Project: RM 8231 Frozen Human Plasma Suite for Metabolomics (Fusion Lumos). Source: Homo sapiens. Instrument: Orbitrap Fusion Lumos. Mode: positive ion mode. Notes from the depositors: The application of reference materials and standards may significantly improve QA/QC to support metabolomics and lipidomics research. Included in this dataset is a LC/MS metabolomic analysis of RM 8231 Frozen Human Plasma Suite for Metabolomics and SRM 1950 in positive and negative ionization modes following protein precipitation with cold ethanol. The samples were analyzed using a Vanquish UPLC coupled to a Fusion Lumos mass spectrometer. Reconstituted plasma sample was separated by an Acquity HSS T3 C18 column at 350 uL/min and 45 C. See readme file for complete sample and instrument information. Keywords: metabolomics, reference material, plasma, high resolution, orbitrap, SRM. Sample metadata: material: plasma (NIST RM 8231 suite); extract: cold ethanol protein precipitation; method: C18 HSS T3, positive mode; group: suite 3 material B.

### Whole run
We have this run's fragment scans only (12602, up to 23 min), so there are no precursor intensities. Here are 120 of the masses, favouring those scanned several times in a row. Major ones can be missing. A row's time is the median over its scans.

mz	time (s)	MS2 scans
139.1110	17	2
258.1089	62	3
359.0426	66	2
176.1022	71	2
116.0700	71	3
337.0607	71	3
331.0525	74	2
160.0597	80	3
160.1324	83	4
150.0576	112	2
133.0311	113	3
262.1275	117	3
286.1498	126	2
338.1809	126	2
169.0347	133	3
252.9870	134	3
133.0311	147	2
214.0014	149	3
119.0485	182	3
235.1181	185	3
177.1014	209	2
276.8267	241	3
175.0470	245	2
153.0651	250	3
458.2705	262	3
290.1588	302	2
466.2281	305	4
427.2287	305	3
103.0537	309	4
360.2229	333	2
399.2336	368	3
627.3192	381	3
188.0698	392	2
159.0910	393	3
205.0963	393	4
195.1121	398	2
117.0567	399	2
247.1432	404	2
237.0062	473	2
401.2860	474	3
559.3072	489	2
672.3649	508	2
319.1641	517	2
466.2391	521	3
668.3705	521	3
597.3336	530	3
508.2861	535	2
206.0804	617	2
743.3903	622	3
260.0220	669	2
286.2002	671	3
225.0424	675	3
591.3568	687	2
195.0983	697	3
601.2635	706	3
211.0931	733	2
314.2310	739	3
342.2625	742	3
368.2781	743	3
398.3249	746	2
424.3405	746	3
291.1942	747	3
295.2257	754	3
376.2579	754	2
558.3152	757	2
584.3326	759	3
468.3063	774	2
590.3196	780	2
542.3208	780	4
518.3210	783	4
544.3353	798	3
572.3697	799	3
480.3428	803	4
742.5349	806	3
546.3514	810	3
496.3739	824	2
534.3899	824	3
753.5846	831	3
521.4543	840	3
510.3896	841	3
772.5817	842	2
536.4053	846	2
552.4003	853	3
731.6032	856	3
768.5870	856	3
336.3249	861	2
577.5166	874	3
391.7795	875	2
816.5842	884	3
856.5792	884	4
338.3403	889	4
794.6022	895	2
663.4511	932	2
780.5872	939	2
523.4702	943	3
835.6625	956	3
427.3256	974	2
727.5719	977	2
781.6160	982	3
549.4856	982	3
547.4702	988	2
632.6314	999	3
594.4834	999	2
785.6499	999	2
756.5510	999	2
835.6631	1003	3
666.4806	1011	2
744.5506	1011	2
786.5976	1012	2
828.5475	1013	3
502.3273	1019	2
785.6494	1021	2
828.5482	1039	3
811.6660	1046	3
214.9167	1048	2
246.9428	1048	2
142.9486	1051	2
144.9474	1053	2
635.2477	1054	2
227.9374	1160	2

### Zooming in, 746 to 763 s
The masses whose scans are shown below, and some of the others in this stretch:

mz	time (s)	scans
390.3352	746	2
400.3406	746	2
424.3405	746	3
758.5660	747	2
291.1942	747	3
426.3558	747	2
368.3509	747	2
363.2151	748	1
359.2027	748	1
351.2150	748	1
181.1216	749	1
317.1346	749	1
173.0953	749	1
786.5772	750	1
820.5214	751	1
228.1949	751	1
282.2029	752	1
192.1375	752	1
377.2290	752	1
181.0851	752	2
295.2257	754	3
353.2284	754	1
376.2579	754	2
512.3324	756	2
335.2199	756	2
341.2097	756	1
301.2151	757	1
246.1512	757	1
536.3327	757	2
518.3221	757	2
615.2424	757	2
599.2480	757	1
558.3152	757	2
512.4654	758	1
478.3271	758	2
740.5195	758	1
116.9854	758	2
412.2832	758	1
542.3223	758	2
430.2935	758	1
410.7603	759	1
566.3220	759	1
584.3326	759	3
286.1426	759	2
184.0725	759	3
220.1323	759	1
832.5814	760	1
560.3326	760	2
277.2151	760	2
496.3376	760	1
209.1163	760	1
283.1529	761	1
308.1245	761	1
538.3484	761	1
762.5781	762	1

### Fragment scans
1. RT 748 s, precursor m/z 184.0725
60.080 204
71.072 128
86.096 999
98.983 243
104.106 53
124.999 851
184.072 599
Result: Ion formula C5H15NO4P+; adduct and structure open. Confidence 1.00.
Peaks: 184.072 = precursor; 124.999 = C2H6O4P+ (loss of C3H9N); 104.106 = C5H14NO+ (loss of HPO3); 98.983 = H4O4P+ (loss of C5H11N); 86.096 = C5H12N+ (loss of H3PO4); 60.080 = C3H10N+ (loss of C2H5O4P)

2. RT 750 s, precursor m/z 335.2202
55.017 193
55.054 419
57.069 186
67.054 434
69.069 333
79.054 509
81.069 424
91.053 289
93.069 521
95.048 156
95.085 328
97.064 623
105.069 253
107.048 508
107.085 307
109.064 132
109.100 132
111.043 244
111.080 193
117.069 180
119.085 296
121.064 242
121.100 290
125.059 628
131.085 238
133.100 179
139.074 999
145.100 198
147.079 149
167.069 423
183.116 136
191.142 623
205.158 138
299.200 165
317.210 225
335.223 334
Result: Ion formula C20H31O4+; adduct and structure open. Confidence 1.00.
Peaks: 335.223 = precursor; 205.158 = C14H21O+ (loss of C6H10O3); 191.142 = C13H19O+ (loss of C7H12O3); 183.116 = C14H15+; 167.069 = C9H11O3+ (loss of C11H20O); 147.079 = C10H11O+ (loss of C10H20O3); 145.100 = C11H13+ (loss of C9H18O4); 139.074 = C8H11O2+ (loss of C12H20O2); 133.100 = C10H13+; 131.085 = C10H11+; 125.059 = C7H9O2+; 121.100 = C9H13+; 121.064 = C8H9O+; 119.085 = C9H11+; 117.069 = C9H9+; 111.080 = C7H11O+; 111.043 = C6H7O2+; 109.100 = C8H13+; 109.064 = C7H9O+; 107.085 = C8H11+; 107.048 = C7H7O+; 105.069 = C8H9+; 97.064 = C6H9O+; 95.085 = C7H11+; 95.048 = C6H7O+; 93.069 = C7H9+; 91.053 = C7H7+; 81.069 = C6H9+; 79.054 = C6H7+; 69.069 = C5H9+; 67.054 = C5H7+; 57.069 = C4H9+; 55.054 = C4H7+; 55.017 = C3H3O+

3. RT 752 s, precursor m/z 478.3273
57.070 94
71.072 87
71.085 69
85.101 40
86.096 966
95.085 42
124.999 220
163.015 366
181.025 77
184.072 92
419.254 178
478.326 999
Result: Tentatively the lipid LPC 16:0 (C24H50NO7P, [M+H-H2O]+). Confidence 0.56.
Peaks: 478.326 = precursor; 419.254 = C21H40O6P+ (loss of C3H9N); 184.072 = C5H15NO4P+; 181.025 = C5H10O5P+; 163.015 = C5H8O4P+; 124.999 = C2H6O4P+; 95.085 = C7H11+; 86.096 = C5H12N+; 85.101 = C6H13+; 71.085 = C5H11+; 57.070 = C4H9+

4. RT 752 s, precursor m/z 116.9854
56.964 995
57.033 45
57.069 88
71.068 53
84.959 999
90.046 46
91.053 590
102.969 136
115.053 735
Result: Reads as calcium adduct ion (CaC2H5O3+). Confidence 0.54.

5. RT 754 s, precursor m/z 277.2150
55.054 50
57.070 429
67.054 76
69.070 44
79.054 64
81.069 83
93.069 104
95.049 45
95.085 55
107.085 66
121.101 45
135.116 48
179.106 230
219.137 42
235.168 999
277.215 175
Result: Ion formula C18H29O2+; adduct and structure open. Confidence 1.00.
Peaks: 277.215 = precursor; 235.168 = C15H23O2+ (loss of C3H6); 179.106 = C11H15O2+ (loss of C7H14); 135.116 = C10H15+ (loss of C8H14O2); 121.101 = C9H13+ (loss of C9H16O2); 107.085 = C8H11+ (loss of C10H18O2); 95.085 = C7H11+ (loss of C11H18O2); 95.049 = C6H7O+ (loss of C12H22O); 93.069 = C7H9+ (loss of C11H20O2); 81.069 = C6H9+ (loss of C12H20O2); 79.054 = C6H7+ (loss of C12H22O2); 69.070 = C5H9+; 67.054 = C5H7+; 57.070 = C4H9+; 55.054 = C4H7+

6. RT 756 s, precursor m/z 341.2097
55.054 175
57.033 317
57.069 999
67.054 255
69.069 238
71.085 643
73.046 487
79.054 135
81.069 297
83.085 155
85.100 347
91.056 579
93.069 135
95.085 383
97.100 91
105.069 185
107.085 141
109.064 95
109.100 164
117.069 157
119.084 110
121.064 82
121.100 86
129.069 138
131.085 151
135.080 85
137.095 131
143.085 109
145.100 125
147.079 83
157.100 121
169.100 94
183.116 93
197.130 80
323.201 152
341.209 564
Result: Small ions: 169.100 C13H13+, 157.100 C12H13+, 145.100 C11H13+, 143.085 C11H11+, 137.095 C9H13O+, 135.080 C9H11O+, 131.085 C10H11+, 129.069 C10H9+, 121.100 C9H13+, 121.064 C8H9O+, 119.084 C9H11+, 117.069 C9H9+, 109.100 C8H13+, 109.064 C7H9O+, 107.085 C8H11+, 105.069 C8H9+, 97.100 C7H13+, 95.085 C7H11+, 93.069 C7H9+, 85.100 C6H13+, 83.085 C6H11+, 81.069 C6H9+, 79.054 C6H7+, 71.085 C5H11+, 69.069 C5H9+, 67.054 C5H7+, 57.069 C4H9+, 57.033 C3H5O+, 55.054 C4H7+.

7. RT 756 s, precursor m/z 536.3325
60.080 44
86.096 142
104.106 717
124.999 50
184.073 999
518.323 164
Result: Tentatively the lipid LPC 18:2;O (C26H50NO8P, [M+H]+). Confidence 0.95.
Peaks: 184.073 = C5H15NO4P+; 124.999 = C2H6O4P+; 104.106 = C5H14NO+; 86.096 = C5H12N+; 60.080 = C3H10N+

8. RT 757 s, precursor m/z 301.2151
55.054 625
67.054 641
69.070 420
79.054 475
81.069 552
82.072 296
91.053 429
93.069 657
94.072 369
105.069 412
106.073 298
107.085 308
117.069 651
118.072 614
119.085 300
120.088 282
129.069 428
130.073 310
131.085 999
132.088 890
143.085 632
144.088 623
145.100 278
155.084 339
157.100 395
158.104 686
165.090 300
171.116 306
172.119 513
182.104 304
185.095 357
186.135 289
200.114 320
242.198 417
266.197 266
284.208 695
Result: Ion formula C20H29O2+; adduct and structure open. Confidence 0.98.
Peaks: 185.095 = C13H13O+ (loss of C7H16O); 171.116 = C13H15+ (loss of C7H14O2); 165.090 = C10H13O2+ (loss of C10H16); 157.100 = C12H13+ (loss of C8H16O2); 155.084 = C12H11+ (loss of C8H18O2); 145.100 = C11H13+ (loss of C9H16O2); 143.085 = C11H11+ (loss of C9H18O2); 131.085 = C10H11+ (loss of C10H18O2); 129.069 = C10H9+ (loss of C10H20O2); 119.085 = C9H11+ (loss of C11H18O2); 117.069 = C9H9+ (loss of C11H20O2); 107.085 = C8H11+ (loss of C12H18O2); 105.069 = C8H9+ (loss of C12H20O2); 93.069 = C7H9+; 91.053 = C7H7+; 81.069 = C6H9+; 79.054 = C6H7+; 69.070 = C5H9+; 67.054 = C5H7+; 55.054 = C4H7+

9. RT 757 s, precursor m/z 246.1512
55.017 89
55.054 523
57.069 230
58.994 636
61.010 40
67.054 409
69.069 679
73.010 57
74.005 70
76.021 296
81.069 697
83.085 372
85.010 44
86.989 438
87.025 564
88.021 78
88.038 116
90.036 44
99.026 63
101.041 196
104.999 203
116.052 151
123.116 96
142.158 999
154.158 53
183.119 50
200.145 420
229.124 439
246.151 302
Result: Ion formula C12H24NO2S+; adduct and structure open. Confidence 1.00. Likely class: Carboxylic acids and derivatives.
Peaks: 246.151 = precursor; 229.124 = C12H21O2S+ (loss of NH3); 200.145 = C11H22NS+ (loss of CH2O2); 183.119 = C11H19S+ (loss of CH5NO2); 154.158 = C10H20N+ (loss of C2H4O2S); 142.158 = C9H20N+ (loss of C3H4O2S); 123.116 = C9H15+ (loss of C3H9NO2S); 116.052 = C5H10NS+ (loss of C7H14O2); 104.999 = C3H5O2S+ (loss of C9H19N); 101.041 = C5H9S+ (loss of C7H15NO2); 99.026 = C5H7S+ (loss of C7H17NO2); 90.036 = C3H8NS+ (loss of C9H16O2); 88.038 = C3H6NO2+ (loss of C9H18S); 88.021 = C3H6NS+ (loss of C9H18O2); 87.025 = C4H7S+ (loss of C8H17NO2); 86.989 = C3H3OS+ (loss of C9H21NO); 85.010 = C4H5S+ (loss of C8H19NO2); 83.085 = C6H11+ (loss of C6H13NO2S); 81.069 = C6H9+ (loss of C6H15NO2S); 76.021 = C2H6NS+ (loss of C10H18O2); 74.005 = C2H4NS+ (loss of C10H20O2); 73.010 = C3H5S+ (loss of C9H19NO2); 69.069 = C5H9+ (loss of C7H15NO2S); 67.054 = C5H7+ (loss of C7H17NO2S); 61.010 = C2H5S+ (loss of C10H19NO2); 58.994 = C2H3S+ (loss of C10H21NO2); 57.069 = C4H9+ (loss of C8H15NO2S); 55.054 = C4H7+ (loss of C8H17NO2S); 55.017 = C3H3O+ (loss of C9H21NOS)

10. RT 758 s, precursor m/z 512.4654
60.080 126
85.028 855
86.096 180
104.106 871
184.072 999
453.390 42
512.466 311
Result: CAR 24:0, C31H61NO4, [M+H]+; acylcarnitine by its class-specific fragments.
Peaks: 512.466 = precursor; 453.390 = C28H53O4+ (loss of C3H9N); 104.106 = C5H14NO+; 86.096 = C5H12N+; 85.028 = C4H5O2+; 60.080 = C3H10N+

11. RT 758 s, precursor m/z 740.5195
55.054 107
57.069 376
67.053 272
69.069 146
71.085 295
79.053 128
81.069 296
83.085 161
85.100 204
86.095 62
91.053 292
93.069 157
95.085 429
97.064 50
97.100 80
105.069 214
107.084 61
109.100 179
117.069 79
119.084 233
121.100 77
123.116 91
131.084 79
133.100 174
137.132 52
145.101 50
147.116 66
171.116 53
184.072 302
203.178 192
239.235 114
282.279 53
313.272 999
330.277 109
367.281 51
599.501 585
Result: Ion formula C41H75NO8P+; adduct and structure open. Confidence 1.00. Likely class: Glycerophospholipids.
Peaks: 367.281 = C22H39O4+; 330.277 = C22H36NO+; 313.272 = C19H37O3+; 239.235 = C16H31O+; 203.178 = C15H23+; 184.072 = C5H15NO4P+; 171.116 = C13H15+; 147.116 = C11H15+; 145.101 = C11H13+; 137.132 = C10H17+; 133.100 = C10H13+; 131.084 = C10H11+; 123.116 = C9H15+; 121.100 = C9H13+; 119.084 = C9H11+; 117.069 = C9H9+; 109.100 = C8H13+; 107.084 = C8H11+; 105.069 = C8H9+; 97.100 = C7H13+; 97.064 = C6H9O+; 95.085 = C7H11+; 93.069 = C7H9+; 91.053 = C7H7+; 86.095 = C5H12N+; 85.100 = C6H13+; 83.085 = C6H11+; 81.069 = C6H9+; 79.053 = C6H7+; 71.085 = C5H11+; 69.069 = C5H9+; 67.053 = C5H7+; 57.069 = C4H9+; 55.054 = C4H7+

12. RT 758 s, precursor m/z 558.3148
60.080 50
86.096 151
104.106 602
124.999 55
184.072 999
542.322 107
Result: Elutes with scan 7, and the two masses fit one molecule, C26H50NO8P, as [M+H]+ there and [M+Na]+ here. That would make the ion C26H50NNaO8P+.
Peaks: 104.106 = C5H14NO+; 86.096 = C5H12N+; 60.080 = C3H10N+

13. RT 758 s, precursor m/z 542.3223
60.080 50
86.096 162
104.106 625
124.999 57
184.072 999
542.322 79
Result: [M+H]+ of LPC 20:5, C28H48NO7P (rule-based lipid annotation).
Peaks: 542.322 = precursor; 184.072 = C5H15NO4P+; 124.999 = C2H6O4P+; 104.106 = C5H14NO+; 86.096 = C5H12N+; 60.080 = C3H10N+

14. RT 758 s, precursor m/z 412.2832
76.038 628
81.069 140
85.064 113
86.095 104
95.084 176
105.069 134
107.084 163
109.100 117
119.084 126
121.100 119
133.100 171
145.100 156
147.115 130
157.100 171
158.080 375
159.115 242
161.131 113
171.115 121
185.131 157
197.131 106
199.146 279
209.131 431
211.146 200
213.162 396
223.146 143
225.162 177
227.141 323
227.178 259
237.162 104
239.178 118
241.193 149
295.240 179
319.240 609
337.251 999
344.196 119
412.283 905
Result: Ion formula C26H38NO3+; adduct and structure open. Confidence 0.99. Likely class: Steroids and steroid derivatives.
Peaks: 412.283 = precursor; 337.251 = C24H33O+ (loss of C2H5NO2); 319.240 = C24H31+ (loss of C2H7NO3); 295.240 = C22H31+ (loss of C4H7NO3); 241.193 = C18H25+ (loss of C8H13NO3); 239.178 = C18H23+ (loss of C8H15NO3); 237.162 = C18H21+ (loss of C8H17NO3); 227.178 = C17H23+ (loss of C9H15NO3); 227.141 = C16H19O+ (loss of C10H19NO2); 225.162 = C17H21+ (loss of C9H17NO3); 223.146 = C17H19+ (loss of C9H19NO3); 213.162 = C16H21+ (loss of C10H17NO3); 211.146 = C16H19+; 209.131 = C16H17+; 199.146 = C15H19+; 197.131 = C15H17+; 185.131 = C14H17+; 171.115 = C13H15+; 161.131 = C12H17+; 159.115 = C12H15+; 158.080 = C7H12NO3+; 157.100 = C12H13+; 147.115 = C11H15+; 145.100 = C11H13+; 133.100 = C10H13+; 121.100 = C9H13+; 119.084 = C9H11+; 109.100 = C8H13+; 107.084 = C8H11+; 105.069 = C8H9+; 95.084 = C7H11+; 86.095 = C5H12N+; 85.064 = C5H9O+; 81.069 = C6H9+; 76.038 = C2H6NO2+

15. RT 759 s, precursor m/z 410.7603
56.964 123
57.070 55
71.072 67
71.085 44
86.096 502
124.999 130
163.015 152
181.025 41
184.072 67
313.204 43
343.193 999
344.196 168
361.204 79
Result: Small ions: 86.096 C5H12N+, 57.070 C4H9+.

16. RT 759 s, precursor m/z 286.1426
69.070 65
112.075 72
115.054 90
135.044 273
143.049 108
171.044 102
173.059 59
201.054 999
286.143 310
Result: Ion formula C17H20NO3+; adduct and structure open. Confidence 1.00. Likely class: Benzodioxoles.
Peaks: 286.143 = precursor; 201.054 = C12H9O3+ (loss of C5H11N); 173.059 = C11H9O2+ (loss of C6H11NO); 171.044 = C11H7O2+ (loss of C6H13NO); 143.049 = C10H7O+ (loss of C7H13NO2); 135.044 = C8H7O2+ (loss of C9H13NO); 115.054 = C9H7+ (loss of C8H13NO3); 112.075 = C6H10NO+ (loss of C11H10O2); 69.070 = C5H9+

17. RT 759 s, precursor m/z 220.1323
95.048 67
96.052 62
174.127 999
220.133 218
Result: C13H18NO2+; most likely C13H17NO2 as [M+H]+. No structure assigned. Confidence 0.98.
Peaks: 220.133 = precursor; 174.127 = C12H16N+ (loss of CH2O2); 95.048 = C6H7O+ (loss of C7H11NO)
Possible structures for C13H17NO2 [M+H]+ (probability): Pethidinic acid, CN1CCC(C(=O)O)(c2ccccc2)CC1 0.41; other 0.59

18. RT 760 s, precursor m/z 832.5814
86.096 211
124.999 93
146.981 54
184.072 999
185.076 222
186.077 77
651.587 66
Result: C48H83NO8P+; most likely C48H82NO8P as [M+H]+. No structure assigned. Confidence 0.96. Likely class: Glycerophospholipids.
Peaks: 651.587 = C41H79O5+ (loss of C7H4NO3P); 184.072 = C5H15NO4P+; 124.999 = C2H6O4P+; 86.096 = C5H12N+

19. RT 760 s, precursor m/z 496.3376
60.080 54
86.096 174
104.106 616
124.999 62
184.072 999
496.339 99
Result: LPC 16:0, C24H50NO7P, [M+H]+; lysophosphatidylcholine by its class-specific fragments.
Peaks: 496.339 = precursor; 184.072 = C5H15NO4P+; 124.999 = C2H6O4P+; 104.106 = C5H14NO+; 86.096 = C5H12N+; 60.080 = C3H10N+

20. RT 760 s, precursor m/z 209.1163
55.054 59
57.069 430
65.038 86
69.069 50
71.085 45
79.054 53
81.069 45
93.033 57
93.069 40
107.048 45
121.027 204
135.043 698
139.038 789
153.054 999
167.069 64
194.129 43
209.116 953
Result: Ion formula C12H17O3+; adduct and structure open. Confidence 0.99.
Peaks: 209.116 = precursor; 167.069 = C9H11O3+ (loss of C3H6); 153.054 = C8H9O3+ (loss of C4H8); 139.038 = C7H7O3+ (loss of C5H10); 135.043 = C8H7O2+ (loss of C4H10O); 121.027 = C7H5O2+ (loss of C5H12O); 107.048 = C7H7O+ (loss of C5H10O2); 93.069 = C7H9+ (loss of C5H8O3); 93.033 = C6H5O+ (loss of C6H12O2); 81.069 = C6H9+ (loss of C6H8O3); 79.054 = C6H7+ (loss of C6H10O3); 71.085 = C5H11+ (loss of C7H6O3); 69.069 = C5H9+ (loss of C7H8O3); 65.038 = C5H5+ (loss of C7H12O3); 57.069 = C4H9+ (loss of C8H8O3); 55.054 = C4H7+ (loss of C8H10O3)

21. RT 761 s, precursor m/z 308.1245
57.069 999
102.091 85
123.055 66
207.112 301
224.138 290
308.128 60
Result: [M+Na]+ of C17H19NO3, probably Piperine, O=C(C=CC=Cc1ccc2c(c1)OCO2)N1CCCCC1. Confidence 0.80.
Peaks: 224.138 = C14H19NNa+ (loss of C3O3); 102.091 = C5H12NO+; 57.069 = C4H9+
Possible structures for C17H19NO3 [M+Na]+ (probability): Piperine, O=C(C=CC=Cc1ccc2c(c1)OCO2)N1CCCCC1 0.80; other 0.20

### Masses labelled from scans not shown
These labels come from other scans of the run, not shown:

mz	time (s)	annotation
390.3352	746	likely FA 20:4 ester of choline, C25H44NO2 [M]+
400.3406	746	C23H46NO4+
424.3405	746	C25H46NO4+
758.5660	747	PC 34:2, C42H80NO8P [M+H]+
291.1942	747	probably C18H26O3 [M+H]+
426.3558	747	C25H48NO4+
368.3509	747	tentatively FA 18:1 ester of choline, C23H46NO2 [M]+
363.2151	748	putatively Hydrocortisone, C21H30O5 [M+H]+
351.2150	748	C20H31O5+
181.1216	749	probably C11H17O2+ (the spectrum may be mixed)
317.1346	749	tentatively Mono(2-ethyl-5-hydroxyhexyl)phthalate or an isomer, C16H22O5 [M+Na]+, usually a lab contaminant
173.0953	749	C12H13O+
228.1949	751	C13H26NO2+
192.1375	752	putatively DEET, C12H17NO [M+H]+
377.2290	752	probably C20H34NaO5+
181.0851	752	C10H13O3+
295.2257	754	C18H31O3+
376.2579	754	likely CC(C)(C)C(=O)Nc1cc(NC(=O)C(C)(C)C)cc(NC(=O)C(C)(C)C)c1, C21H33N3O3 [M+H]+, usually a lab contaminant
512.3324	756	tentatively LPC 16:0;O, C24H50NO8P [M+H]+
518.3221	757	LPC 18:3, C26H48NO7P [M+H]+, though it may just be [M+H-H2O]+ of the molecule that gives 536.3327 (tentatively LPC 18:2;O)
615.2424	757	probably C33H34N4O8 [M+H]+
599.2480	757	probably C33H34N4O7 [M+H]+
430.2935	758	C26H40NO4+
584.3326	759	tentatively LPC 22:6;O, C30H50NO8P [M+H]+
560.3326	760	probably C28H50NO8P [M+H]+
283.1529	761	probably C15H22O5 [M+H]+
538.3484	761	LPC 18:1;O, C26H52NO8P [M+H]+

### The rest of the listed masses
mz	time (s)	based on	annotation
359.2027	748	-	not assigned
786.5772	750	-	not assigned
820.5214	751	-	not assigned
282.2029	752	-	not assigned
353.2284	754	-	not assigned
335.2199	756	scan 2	C20H31O4+
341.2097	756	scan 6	not assigned
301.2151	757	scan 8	C20H29O2+
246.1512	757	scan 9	C12H24NO2S+
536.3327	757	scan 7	tentatively LPC 18:2;O, C26H50NO8P [M+H]+
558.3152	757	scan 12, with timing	probably [M+Na]+ of the molecule that gives 536.3327 (tentatively LPC 18:2;O)
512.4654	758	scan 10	CAR 24:0, C31H61NO4 [M+H]+
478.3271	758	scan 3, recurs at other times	tentatively LPC 16:0, C24H50NO7P [M+H-H2O]+ (perhaps background, or a peak's tail)
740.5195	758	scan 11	C41H75NO8P+
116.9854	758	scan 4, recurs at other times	probably a calcium adduct ion (perhaps background, or a peak's tail)
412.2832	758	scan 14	C26H38NO3+
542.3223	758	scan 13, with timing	LPC 20:5, C28H48NO7P [M+H]+, though it may just be [M+H-H2O]+ of the molecule that gives 560.3326 (C28H50NO8P)
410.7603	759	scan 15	not assigned
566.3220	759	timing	probably [M+H-H2O]+ of the molecule that gives 584.3326 (tentatively LPC 22:6;O)
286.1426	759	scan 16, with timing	probably [M+H]+ of the molecule that gives 308.1245 (likely Piperine)
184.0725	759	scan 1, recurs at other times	C5H15NO4P+ (perhaps background, or a peak's tail)
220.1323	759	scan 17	probably C13H17NO2 [M+H]+
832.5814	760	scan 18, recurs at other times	probably C48H82NO8P [M+H]+ (perhaps background, or a peak's tail)
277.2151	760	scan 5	C18H29O2+
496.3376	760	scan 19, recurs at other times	LPC 16:0, C24H50NO7P [M+H]+ (perhaps background, or a peak's tail)
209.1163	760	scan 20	C12H17O3+
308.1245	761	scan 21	likely Piperine, C17H19NO3 [M+Na]+
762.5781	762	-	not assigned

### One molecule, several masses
- At 757 s, 2 masses probably come from one molecule, tentatively LPC 18:2;O (C26H50NO8P): 536.3327 [M+H]+ and 558.3152 [M+Na]+.
- At 759 s, 2 masses probably come from one molecule, tentatively LPC 22:6;O (C30H50NO8P): 584.3326 [M+H]+ and 566.3220 [M+H-H2O]+.
- At 761 s, 2 masses probably come from one molecule, likely Piperine (C17H19NO3): 308.1245 [M+Na]+ and 286.1426 [M+H]+.